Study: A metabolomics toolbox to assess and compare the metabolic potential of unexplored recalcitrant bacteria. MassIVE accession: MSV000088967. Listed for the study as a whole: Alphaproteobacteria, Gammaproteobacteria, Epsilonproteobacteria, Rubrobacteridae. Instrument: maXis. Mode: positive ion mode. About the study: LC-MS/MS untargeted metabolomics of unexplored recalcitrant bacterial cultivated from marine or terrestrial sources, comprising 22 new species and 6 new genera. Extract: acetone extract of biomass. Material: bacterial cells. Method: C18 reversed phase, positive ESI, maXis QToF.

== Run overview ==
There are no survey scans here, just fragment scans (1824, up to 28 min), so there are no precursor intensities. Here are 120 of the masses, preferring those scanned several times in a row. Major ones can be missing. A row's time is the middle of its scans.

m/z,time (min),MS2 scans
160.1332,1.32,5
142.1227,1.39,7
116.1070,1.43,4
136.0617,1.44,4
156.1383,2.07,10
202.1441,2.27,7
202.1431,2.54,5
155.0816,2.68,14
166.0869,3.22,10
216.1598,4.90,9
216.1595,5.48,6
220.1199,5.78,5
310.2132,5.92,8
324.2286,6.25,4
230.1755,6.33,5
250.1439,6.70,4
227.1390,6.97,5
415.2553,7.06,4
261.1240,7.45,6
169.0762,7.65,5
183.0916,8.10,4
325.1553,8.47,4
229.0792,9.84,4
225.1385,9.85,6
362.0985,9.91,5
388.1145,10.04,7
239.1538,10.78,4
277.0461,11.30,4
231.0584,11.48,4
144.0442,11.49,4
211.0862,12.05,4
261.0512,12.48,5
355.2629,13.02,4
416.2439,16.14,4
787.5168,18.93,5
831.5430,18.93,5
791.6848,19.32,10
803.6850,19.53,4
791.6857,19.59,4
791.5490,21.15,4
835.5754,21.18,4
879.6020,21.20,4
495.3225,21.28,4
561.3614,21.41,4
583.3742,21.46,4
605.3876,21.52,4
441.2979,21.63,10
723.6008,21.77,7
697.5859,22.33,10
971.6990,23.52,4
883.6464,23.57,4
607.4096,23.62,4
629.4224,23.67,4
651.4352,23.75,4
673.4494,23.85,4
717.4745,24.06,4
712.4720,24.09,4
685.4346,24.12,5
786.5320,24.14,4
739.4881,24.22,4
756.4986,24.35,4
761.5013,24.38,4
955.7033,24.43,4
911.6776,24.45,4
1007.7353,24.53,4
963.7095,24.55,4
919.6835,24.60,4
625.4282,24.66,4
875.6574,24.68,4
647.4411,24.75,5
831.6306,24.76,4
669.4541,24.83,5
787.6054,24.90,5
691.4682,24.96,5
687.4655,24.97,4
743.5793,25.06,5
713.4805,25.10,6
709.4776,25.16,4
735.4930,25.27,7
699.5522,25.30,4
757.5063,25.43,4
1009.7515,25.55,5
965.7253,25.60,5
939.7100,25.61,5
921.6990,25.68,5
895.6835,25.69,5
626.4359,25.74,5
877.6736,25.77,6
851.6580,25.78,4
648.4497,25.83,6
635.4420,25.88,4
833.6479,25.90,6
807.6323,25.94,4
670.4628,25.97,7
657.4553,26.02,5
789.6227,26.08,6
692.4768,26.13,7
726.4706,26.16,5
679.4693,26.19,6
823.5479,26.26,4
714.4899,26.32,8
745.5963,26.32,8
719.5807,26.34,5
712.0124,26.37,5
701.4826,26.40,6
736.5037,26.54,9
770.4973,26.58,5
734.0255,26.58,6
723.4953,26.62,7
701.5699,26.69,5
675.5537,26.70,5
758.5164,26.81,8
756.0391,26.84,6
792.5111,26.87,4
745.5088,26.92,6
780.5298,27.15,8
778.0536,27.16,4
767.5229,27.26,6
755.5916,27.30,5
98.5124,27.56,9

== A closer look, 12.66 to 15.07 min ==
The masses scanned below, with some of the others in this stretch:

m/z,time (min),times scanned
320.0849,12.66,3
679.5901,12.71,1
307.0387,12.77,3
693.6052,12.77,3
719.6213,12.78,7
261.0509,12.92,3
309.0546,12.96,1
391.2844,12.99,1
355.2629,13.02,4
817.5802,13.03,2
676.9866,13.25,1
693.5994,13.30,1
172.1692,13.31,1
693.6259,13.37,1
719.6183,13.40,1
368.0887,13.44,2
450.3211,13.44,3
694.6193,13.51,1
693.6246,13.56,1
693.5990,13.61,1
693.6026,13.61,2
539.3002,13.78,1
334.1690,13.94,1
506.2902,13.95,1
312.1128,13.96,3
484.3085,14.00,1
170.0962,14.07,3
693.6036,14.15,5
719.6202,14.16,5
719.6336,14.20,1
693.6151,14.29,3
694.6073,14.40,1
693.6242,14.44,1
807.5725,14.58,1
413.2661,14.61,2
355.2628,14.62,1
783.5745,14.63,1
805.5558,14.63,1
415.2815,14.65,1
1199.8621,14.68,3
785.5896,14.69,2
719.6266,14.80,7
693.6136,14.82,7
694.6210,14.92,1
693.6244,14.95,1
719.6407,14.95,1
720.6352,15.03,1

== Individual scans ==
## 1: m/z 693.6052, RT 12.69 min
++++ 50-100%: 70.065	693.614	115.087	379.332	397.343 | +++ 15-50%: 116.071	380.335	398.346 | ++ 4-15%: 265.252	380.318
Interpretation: By mass alone: 116.071 C5H10NO2+, 115.087 C5H11N2O+, 70.065 C4H8N+. Possible markers: 70.065 (proline immonium).

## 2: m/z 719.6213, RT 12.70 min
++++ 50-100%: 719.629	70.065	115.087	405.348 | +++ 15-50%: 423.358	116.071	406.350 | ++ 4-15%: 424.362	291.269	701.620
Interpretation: By mass alone: 116.071 C5H10NO2+, 115.087 C5H11N2O+, 70.065 C4H8N+. Possible markers: 70.065 (proline immonium).

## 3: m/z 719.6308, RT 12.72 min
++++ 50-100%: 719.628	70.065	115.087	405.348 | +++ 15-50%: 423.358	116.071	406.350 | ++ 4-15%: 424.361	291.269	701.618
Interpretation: Likely formula C44H82N2O5 ([M+H]+, ion C44H83N2O5+). Class: Carboxylic acids and derivatives.
Possible structures for C44H82N2O5 [M+H]+ (probability): CCCCCCCCC=CC(CCCCCCCCC(=O)NC(CCCN)C(=O)O)OC(=O)CCCCCCCC=CCCCCCCCCC 13%; CCCCCCCCC=CCCCCCCCC(CC(=O)NC(CCCN)C(=O)O)OC(=O)CCCCCCCC=CCCCCCCCCC (in silico) 6%; not listed 81%

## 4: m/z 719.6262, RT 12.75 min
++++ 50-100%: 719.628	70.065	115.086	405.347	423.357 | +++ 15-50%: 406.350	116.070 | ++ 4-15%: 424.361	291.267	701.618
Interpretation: Likely formula C44H82N2O5 ([M+H]+, ion C44H83N2O5+). Class: Carboxylic acids and derivatives.
Possible structures for C44H82N2O5 [M+H]+ (probability): CCCCCCCCC=CC(CCCCCCCCC(=O)NC(CCCN)C(=O)O)OC(=O)CCCCCCCC=CCCCCCCCCC 13%; CCCCCCCCC=CCCCCCCCC(CC(=O)NC(CCCN)C(=O)O)OC(=O)CCCCCCCC=CCCCCCCCCC (in silico) 6%; not listed 81%

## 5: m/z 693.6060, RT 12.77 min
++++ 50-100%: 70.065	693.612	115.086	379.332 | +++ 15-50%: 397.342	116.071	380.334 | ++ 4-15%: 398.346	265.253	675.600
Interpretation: By mass alone: 116.071 C5H10NO2+, 115.086 C5H11N2O+, 70.065 C4H8N+. Possible markers: 70.065 (proline immonium).

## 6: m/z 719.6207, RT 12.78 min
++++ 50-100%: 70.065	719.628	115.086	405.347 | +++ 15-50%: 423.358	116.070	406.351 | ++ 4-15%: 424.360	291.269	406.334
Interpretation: By mass alone: 116.070 C5H10NO2+, 115.086 C5H11N2O+, 70.065 C4H8N+. Possible markers: 70.065 (proline immonium).

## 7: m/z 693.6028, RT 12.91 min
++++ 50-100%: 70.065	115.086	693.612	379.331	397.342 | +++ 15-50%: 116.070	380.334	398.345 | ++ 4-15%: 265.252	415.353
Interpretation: By mass alone: 116.070 C5H10NO2+, 115.086 C5H11N2O+, 70.065 C4H8N+. Possible markers: 70.065 (proline immonium).

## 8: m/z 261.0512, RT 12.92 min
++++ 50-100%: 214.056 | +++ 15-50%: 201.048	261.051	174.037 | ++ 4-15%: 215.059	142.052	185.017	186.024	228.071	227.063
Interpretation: Precursor loses H2S to 227.063. Best ion formula, uncertain: C13H13N2S2+.

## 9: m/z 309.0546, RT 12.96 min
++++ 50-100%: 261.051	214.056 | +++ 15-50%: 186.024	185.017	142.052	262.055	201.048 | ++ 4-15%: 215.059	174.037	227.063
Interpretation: Precursor loses CH4S to 261.051. Formula candidates: C13H13N2O5S+ 0.53. The first would be C13H12N2O5S as [M+H]+.

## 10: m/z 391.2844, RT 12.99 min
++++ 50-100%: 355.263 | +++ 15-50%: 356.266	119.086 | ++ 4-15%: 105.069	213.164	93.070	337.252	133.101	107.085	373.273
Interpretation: Ion formula C24H39O4+; adduct and structure open. Class: Steroids and steroid derivatives.

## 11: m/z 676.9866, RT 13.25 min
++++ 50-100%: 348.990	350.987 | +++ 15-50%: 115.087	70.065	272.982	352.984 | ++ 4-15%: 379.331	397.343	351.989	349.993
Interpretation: By mass alone: 115.087 C5H11N2O+, 70.065 C4H8N+. Possible markers: 70.065 (proline immonium).

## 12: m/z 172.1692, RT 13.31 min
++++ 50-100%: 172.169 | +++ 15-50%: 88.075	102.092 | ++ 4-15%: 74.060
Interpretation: Likely formula C10H21NO ([M+H]+, ion C10H22NO+).
Possible structures for C10H21NO [M+H]+ (probability): Decanamide, CCCCCCCCCC(N)=O 46%; not listed 54%

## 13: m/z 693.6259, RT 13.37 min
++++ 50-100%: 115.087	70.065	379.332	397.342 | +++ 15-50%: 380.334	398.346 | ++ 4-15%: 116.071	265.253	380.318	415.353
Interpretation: By mass alone: 116.071 C5H10NO2+, 115.087 C5H11N2O+, 70.065 C4H8N+. Possible markers: 70.065 (proline immonium). Formula candidates: C41H81N4O4+ 0.08.

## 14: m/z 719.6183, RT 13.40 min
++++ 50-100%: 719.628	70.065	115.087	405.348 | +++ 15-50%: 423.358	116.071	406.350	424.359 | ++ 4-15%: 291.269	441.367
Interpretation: By mass alone: 116.071 C5H10NO2+, 115.087 C5H11N2O+, 70.065 C4H8N+. Possible markers: 70.065 (proline immonium).

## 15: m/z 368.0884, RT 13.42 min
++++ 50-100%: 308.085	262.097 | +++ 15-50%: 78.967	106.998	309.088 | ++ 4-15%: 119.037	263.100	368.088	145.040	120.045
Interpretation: Formula candidates: C16H19FN3O2S2+ 0.78. The first would be C16H18FN3O2S2 as [M+H]+.

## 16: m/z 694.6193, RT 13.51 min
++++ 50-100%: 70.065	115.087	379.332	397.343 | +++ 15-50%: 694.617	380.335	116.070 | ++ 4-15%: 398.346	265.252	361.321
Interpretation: By mass alone: 116.070 C5H10NO2+, 115.087 C5H11N2O+, 70.065 C4H8N+. Possible markers: 70.065 (proline immonium).

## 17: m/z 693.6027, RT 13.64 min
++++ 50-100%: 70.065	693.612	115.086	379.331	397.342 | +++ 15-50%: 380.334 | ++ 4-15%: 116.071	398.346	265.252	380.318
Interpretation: By mass alone: 116.071 C5H10NO2+, 115.086 C5H11N2O+, 70.065 C4H8N+. Possible markers: 70.065 (proline immonium).

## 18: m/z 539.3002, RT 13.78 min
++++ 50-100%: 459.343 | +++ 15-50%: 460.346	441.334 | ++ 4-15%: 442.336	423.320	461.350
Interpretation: Precursor loses SO3 to 459.343. Likely formula C27H48O7S ([M+Na]+, ion C27H48NaO7S+). Class: Steroids and steroid derivatives.

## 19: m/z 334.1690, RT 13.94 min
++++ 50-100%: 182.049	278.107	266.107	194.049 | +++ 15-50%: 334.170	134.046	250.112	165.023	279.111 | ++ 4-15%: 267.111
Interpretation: Likely formula C16H23N5OS ([M+H]+, ion C16H24N5OS+).
Possible structures for C16H23N5OS [M+H]+ (probability): CSc1nc(NCC=C(C)C)c2ncn(C3CCCCO3)c2n1 (in silico) 8%; CSc1nc(NCC=C(C)C)c2cnn(C3CCOCC3)c2n1 (in silico) 5%; not listed 87%

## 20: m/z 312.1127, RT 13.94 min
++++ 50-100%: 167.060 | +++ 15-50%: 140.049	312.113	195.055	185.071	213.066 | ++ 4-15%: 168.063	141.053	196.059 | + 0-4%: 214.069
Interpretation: Likely formula C20H13N3O ([M+H]+, ion C20H14N3O+).
Possible structures for C20H13N3O [M+H]+ (probability): (1H-Indol-3-yl)(9H-pyrido[3,4-b]indol-1-yl)methanone, O=C(c1c[nH]c2ccccc12)c1nccc2c1[nH]c1ccccc12 50%; Marinoquinoline F, O=C(c1c[nH]c2ccccc12)c1nc2ccccc2c2cc[nH]c12 12%; not listed 38%

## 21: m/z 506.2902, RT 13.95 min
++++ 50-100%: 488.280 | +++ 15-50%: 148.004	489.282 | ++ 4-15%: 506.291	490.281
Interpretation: Likely formula C26H45NO5S ([M+Na]+, ion C26H45NNaO5S+). Class: Steroids and steroid derivatives.
Possible structures for C26H45NO5S [M+Na]+ (probability): CC(CCC(=O)NCCS(=O)(=O)O)C1CCC2C3C(O)CC4CCCCC4(C)C3CCC12C 8%; CC(CCC(=O)NCCS(=O)(=O)O)C1CCC2C3CCC4CC(O)CCC4(C)C3CC(C)C12 4%; not listed 88%

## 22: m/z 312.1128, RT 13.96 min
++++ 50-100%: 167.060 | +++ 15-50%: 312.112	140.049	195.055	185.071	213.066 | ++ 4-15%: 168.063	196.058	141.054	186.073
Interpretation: Likely formula C20H13N3O ([M+H]+, ion C20H14N3O+).
Possible structures for C20H13N3O [M+H]+ (probability): (1H-Indol-3-yl)(9H-pyrido[3,4-b]indol-1-yl)methanone, O=C(c1c[nH]c2ccccc12)c1nccc2c1[nH]c1ccccc12 50%; Marinoquinoline F, O=C(c1c[nH]c2ccccc12)c1nc2ccccc2c2cc[nH]c12 12%; not listed 38%

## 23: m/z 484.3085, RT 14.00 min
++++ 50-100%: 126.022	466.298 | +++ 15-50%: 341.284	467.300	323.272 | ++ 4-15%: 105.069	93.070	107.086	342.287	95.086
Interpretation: Comes out with scan 21, and together they fit one molecule, C26H45NO5S, as [M+Na]+ there and [M+H]+ here. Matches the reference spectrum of Taurolithocholic acid. Formula C26H45NO5S, ion [M+H]+, structure CC(CCC(O)=NCCS(=O)(=O)O)C1CCC2C3CCC4CC(O)CCC4(C)C3CCC12C. Compound class: Steroids and steroid derivatives.

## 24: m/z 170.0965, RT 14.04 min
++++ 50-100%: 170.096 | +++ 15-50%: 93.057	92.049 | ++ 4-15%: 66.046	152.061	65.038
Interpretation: [M+H]+, C12H11N, c1ccc(Nc2ccccc2)cc1, Diphenylamine [level 2]. Belongs to Benzenoids / Benzene and substituted derivatives.

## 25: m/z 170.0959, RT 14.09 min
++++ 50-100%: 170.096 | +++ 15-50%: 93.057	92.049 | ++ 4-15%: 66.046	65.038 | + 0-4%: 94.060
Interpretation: Ion formula C12H12N+; adduct and structure open.

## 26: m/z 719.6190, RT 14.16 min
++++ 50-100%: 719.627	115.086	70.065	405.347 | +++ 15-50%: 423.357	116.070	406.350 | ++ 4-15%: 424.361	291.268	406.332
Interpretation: By mass alone: 116.070 C5H10NO2+, 115.086 C5H11N2O+, 70.065 C4H8N+. Possible markers: 70.065 (proline immonium).

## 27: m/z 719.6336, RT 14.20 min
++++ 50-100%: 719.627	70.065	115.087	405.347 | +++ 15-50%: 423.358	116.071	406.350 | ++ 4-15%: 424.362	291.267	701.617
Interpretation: Best ion formula, uncertain: C44H83N2O5+. A better scan would help confirm this.
Possible structures for C44H82N2O5 [M+H]+ (probability): CCCCCCCCC=CC(CCCCCCCCC(=O)NC(CCCN)C(=O)O)OC(=O)CCCCCCCC=CCCCCCCCCC 8%; CCCCCCCCC=CCCCCCCCC(CC(=O)NC(CCCN)C(=O)O)OC(=O)CCCCCCCC=CCCCCCCCCC (in silico) 4%; not listed 88%

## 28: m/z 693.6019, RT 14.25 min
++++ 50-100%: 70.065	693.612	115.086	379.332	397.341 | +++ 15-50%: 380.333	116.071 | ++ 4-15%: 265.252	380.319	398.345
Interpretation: By mass alone: 116.071 C5H10NO2+, 115.086 C5H11N2O+, 70.065 C4H8N+. Possible markers: 70.065 (proline immonium).

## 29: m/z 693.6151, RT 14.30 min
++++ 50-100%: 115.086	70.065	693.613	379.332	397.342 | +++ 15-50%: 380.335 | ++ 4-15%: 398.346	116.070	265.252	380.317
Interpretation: Likely formula C42H80N2O5 ([M+H]+, ion C42H81N2O5+). Class: Carboxylic acids and derivatives.

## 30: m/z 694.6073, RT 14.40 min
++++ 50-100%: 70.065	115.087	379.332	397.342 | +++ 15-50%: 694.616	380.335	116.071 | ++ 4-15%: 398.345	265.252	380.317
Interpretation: Likely formula C41H76N2O5 ([M+NH4]+, ion C41H80N3O5+).
Possible structures for C41H76N2O5 [M+NH4]+ (probability): CCCCCC=CCC=CCCCCCCCC(=O)OC(CCCCCCCCC)CCCCCCCC(=O)NC(CCCN)C(=O)O 8%; CCCCCC=CCC=CCCCCCCCC(=O)OC(CCCCCCCCCCCCCCC)CC(=O)NC(CCCN)C(=O)O (in silico) 4%; CCCCC=CCC=CCCCCCCCC(=O)OC(CCCCCCCCCC)CCCCCCCC(=O)NC(CCCN)C(=O)O 4%; not listed 84%

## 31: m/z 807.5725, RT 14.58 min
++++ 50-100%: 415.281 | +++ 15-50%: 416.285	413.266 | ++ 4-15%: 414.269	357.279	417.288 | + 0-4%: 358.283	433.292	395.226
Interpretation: Ion formula C48H80NaO8+; adduct and structure open. Class: Steroids and steroid derivatives.

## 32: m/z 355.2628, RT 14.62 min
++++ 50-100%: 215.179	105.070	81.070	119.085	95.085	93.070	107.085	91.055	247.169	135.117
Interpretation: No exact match. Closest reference: ChenoDeoxyCholic acid, CC(CCC(=O)O)C1CCC2C3C(O)CC4CC(O)CCC4(C)C3CCC12C ([M+H-2H2O]+ 357.2788), shifted by -2.0157 (-H2). (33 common, 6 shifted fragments) Ion formula C24H35O2+. The formula is firmer than the structure.

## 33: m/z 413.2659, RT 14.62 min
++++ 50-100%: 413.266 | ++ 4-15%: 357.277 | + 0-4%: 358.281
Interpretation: Likely formula C24H38O4 ([M+Na]+, ion C24H38NaO4+). Class: Steroids and steroid derivatives. A better scan would help confirm this.
Possible structures for C24H38O4 [M+Na]+ (probability): 3a,7k-chenodeoxy-cholic-acid, CC(CCC(=O)O)C1CCC2C3C(=O)CC4CC(O)CCC4(C)C3CCC12C 31%; 12-Ketolithocholic acid, CC(CCC(=O)O)C1CCC2C3CCC4CC(O)CCC4(C)C3CC(=O)C12C 15%; 12alpha-hydroxy-3-oxo-5beta-cholan-24-oate, CC(CCC(=O)O)C1CCC2C3CCC4CC(=O)CCC4(C)C3CC(O)C12C 8%; 7alpha-hydroxy-3-oxo-5beta-cholan-24-oate, CC(CCC(=O)O)C1CCC2C3C(O)CC4CC(=O)CCC4(C)C3CCC12C 4%; CC(CCC(=O)O)C1CCC2C3CC(=O)C4CC(O)CCC4(C)C3CCC12C 3%; not listed 39%

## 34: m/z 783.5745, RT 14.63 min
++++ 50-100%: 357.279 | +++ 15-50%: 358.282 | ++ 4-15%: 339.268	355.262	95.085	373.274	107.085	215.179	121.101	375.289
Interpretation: Best ion formula, uncertain: C48H79O8+.
Possible structures for C48H78O8 [M+H]+ (probability): CC(CCC(=O)O)C1CCC2C3C(O)CC4CC(OC(=O)CCC(C)C5CCC6C7C(O)CC8CC(O)CCC8(C)C7CC(O)C56C)CCC4(C)C3CCC12C 8%; CC(CCC(=O)OC1CCC2(C)C(C1)CC(O)C1C2CC(O)C2(C)C(C(C)CCC(=O)O)CCC12)C1CCC2C3CCC4CC(O)CCC4(C)C3CC(O)C12C 3%; not listed 89%

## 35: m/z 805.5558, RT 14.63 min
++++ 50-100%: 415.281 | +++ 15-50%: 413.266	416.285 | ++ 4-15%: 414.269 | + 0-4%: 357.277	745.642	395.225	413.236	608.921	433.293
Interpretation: Best ion formula, uncertain: C48H78NaO8+. Class: Steroids and steroid derivatives.
Possible structures for C48H78O8 [M+Na]+ (probability): CC(CCC(=O)OC1CCC2(C)C(C1)CC(O)C1C2CC(O)C2(C)C(C(C)CCC(=O)O)CCC12)C1CCC2C3CCC4CC(O)CCC4(C)C3CC(O)C12C 13%; CC(CCC(=O)OC1CCC2(C)C(C1)CC(O)C1C2CC(O)C2(C)C(C(C)CCC(=O)O)CCC12)C1CCC2C3C(O)CC4CC(O)CCC4(C)C3CCC12C 11%; not listed 76%

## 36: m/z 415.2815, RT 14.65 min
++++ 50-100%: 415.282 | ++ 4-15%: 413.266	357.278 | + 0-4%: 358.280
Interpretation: Ion formula C24H40NaO4+; adduct and structure open.

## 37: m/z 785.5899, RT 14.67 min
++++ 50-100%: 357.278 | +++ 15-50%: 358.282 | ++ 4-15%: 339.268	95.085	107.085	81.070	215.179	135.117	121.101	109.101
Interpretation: Ion formula C48H81O8+; adduct and structure open. Class: Steroids and steroid derivatives.

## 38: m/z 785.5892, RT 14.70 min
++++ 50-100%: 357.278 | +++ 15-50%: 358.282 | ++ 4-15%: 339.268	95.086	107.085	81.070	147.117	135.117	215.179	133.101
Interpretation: Ion formula C48H81O8+; adduct and structure open. Class: Steroids and steroid derivatives.

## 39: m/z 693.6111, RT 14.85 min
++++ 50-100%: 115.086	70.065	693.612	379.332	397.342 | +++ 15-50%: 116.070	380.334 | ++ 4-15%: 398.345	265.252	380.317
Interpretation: Likely formula C42H80N2O5 ([M+H]+, ion C42H81N2O5+). Class: Carboxylic acids and derivatives.

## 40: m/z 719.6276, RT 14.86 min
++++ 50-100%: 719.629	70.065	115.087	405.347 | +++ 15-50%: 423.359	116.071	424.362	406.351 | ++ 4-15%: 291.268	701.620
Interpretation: Precursor loses H2O to 701.620. Likely formula C44H82N2O5 ([M+H]+, ion C44H83N2O5+). Class: Carboxylic acids and derivatives.
Possible structures for C44H82N2O5 [M+H]+ (probability): CCCCCCCCC=CC(CCCCCCCCC(=O)NC(CCCN)C(=O)O)OC(=O)CCCCCCCC=CCCCCCCCCC 13%; CCCCCCCCC=CCCCCCCCC(CC(=O)NC(CCCN)C(=O)O)OC(=O)CCCCCCCC=CCCCCCCCCC (in silico) 6%; not listed 81%

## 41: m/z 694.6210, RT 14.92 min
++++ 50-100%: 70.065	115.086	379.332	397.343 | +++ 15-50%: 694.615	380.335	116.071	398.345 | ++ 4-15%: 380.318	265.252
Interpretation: [M+H]+ of C42H80N2O5; a weak lead is CCCCCCCCCCC=CCCCCCCCCCCCC(=O)OC(CCCCCC)CCCCCC(=O)NC(CCCN)C(=O)O or something close to it. Class: Carboxylic acids and derivatives. The selected precursor is its M+1 isotope peak.

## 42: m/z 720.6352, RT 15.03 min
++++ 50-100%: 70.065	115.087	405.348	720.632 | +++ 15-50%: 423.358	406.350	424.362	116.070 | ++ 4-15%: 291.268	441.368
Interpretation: By mass alone: 116.070 C5H10NO2+, 115.087 C5H11N2O+, 70.065 C4H8N+. Possible markers: 70.065 (proline immonium).

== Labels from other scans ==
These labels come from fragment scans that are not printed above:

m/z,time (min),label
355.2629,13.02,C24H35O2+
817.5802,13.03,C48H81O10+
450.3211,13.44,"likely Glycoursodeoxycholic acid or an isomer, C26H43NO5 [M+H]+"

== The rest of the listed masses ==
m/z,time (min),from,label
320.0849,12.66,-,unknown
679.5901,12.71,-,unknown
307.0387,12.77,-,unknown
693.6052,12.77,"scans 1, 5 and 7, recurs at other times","unknown (perhaps background, or a peak's tail)"
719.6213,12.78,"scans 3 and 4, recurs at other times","probably C44H82N2O5 [M+H]+ (perhaps background, or a peak's tail)"
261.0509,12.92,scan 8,tentatively C13H13N2S2+
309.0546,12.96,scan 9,unknown
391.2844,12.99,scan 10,C24H39O4+
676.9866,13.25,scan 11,unknown
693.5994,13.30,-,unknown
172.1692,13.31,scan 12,probably C10H21NO [M+H]+
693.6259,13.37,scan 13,unknown
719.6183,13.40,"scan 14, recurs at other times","unknown (perhaps background, or a peak's tail)"
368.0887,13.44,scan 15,unknown
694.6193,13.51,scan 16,unknown
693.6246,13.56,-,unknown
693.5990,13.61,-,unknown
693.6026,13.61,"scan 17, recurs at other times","unknown (perhaps background, or a peak's tail)"
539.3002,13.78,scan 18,probably C27H48O7S [M+Na]+
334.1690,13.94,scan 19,probably C16H23N5OS [M+H]+
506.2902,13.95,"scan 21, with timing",probably [M+Na]+ of the molecule that gives 484.3085 (putatively Taurolithocholic acid)
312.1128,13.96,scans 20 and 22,probably C20H13N3O [M+H]+
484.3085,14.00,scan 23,"putatively Taurolithocholic acid, C26H45NO5S [M+H]+"
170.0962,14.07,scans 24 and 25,"putatively Diphenylamine, C12H11N [M+H]+"
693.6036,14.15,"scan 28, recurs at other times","unknown (perhaps background, or a peak's tail)"
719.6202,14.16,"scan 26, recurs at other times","unknown (perhaps background, or a peak's tail)"
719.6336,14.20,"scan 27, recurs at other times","tentatively C44H83N2O5+ (perhaps background, or a peak's tail)"
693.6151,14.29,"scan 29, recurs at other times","probably C42H80N2O5 [M+H]+ (perhaps background, or a peak's tail)"
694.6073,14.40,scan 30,probably C41H76N2O5 [M+NH4]+
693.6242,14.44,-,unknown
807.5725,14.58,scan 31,C48H80NaO8+
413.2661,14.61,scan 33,probably C24H38O4 [M+Na]+
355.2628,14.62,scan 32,C24H35O2+
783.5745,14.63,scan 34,tentatively C48H79O8+
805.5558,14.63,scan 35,tentatively C48H78NaO8+
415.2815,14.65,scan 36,probably C24H40NaO4+
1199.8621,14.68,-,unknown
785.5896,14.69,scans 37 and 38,C48H81O8+
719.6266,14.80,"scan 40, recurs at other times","probably C44H82N2O5 [M+H]+ (perhaps background, or a peak's tail)"
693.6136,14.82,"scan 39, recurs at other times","probably C42H80N2O5 [M+H]+ (perhaps background, or a peak's tail)"
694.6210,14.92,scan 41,perhaps an isotope peak of C42H81N2O5+
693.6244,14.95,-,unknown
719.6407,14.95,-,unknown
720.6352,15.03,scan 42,unknown

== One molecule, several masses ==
- At 14.00 min, 2 masses probably come from one molecule, putatively Taurolithocholic acid (C26H45NO5S): 484.3085 [M+H]+ and 506.2902 [M+Na]+.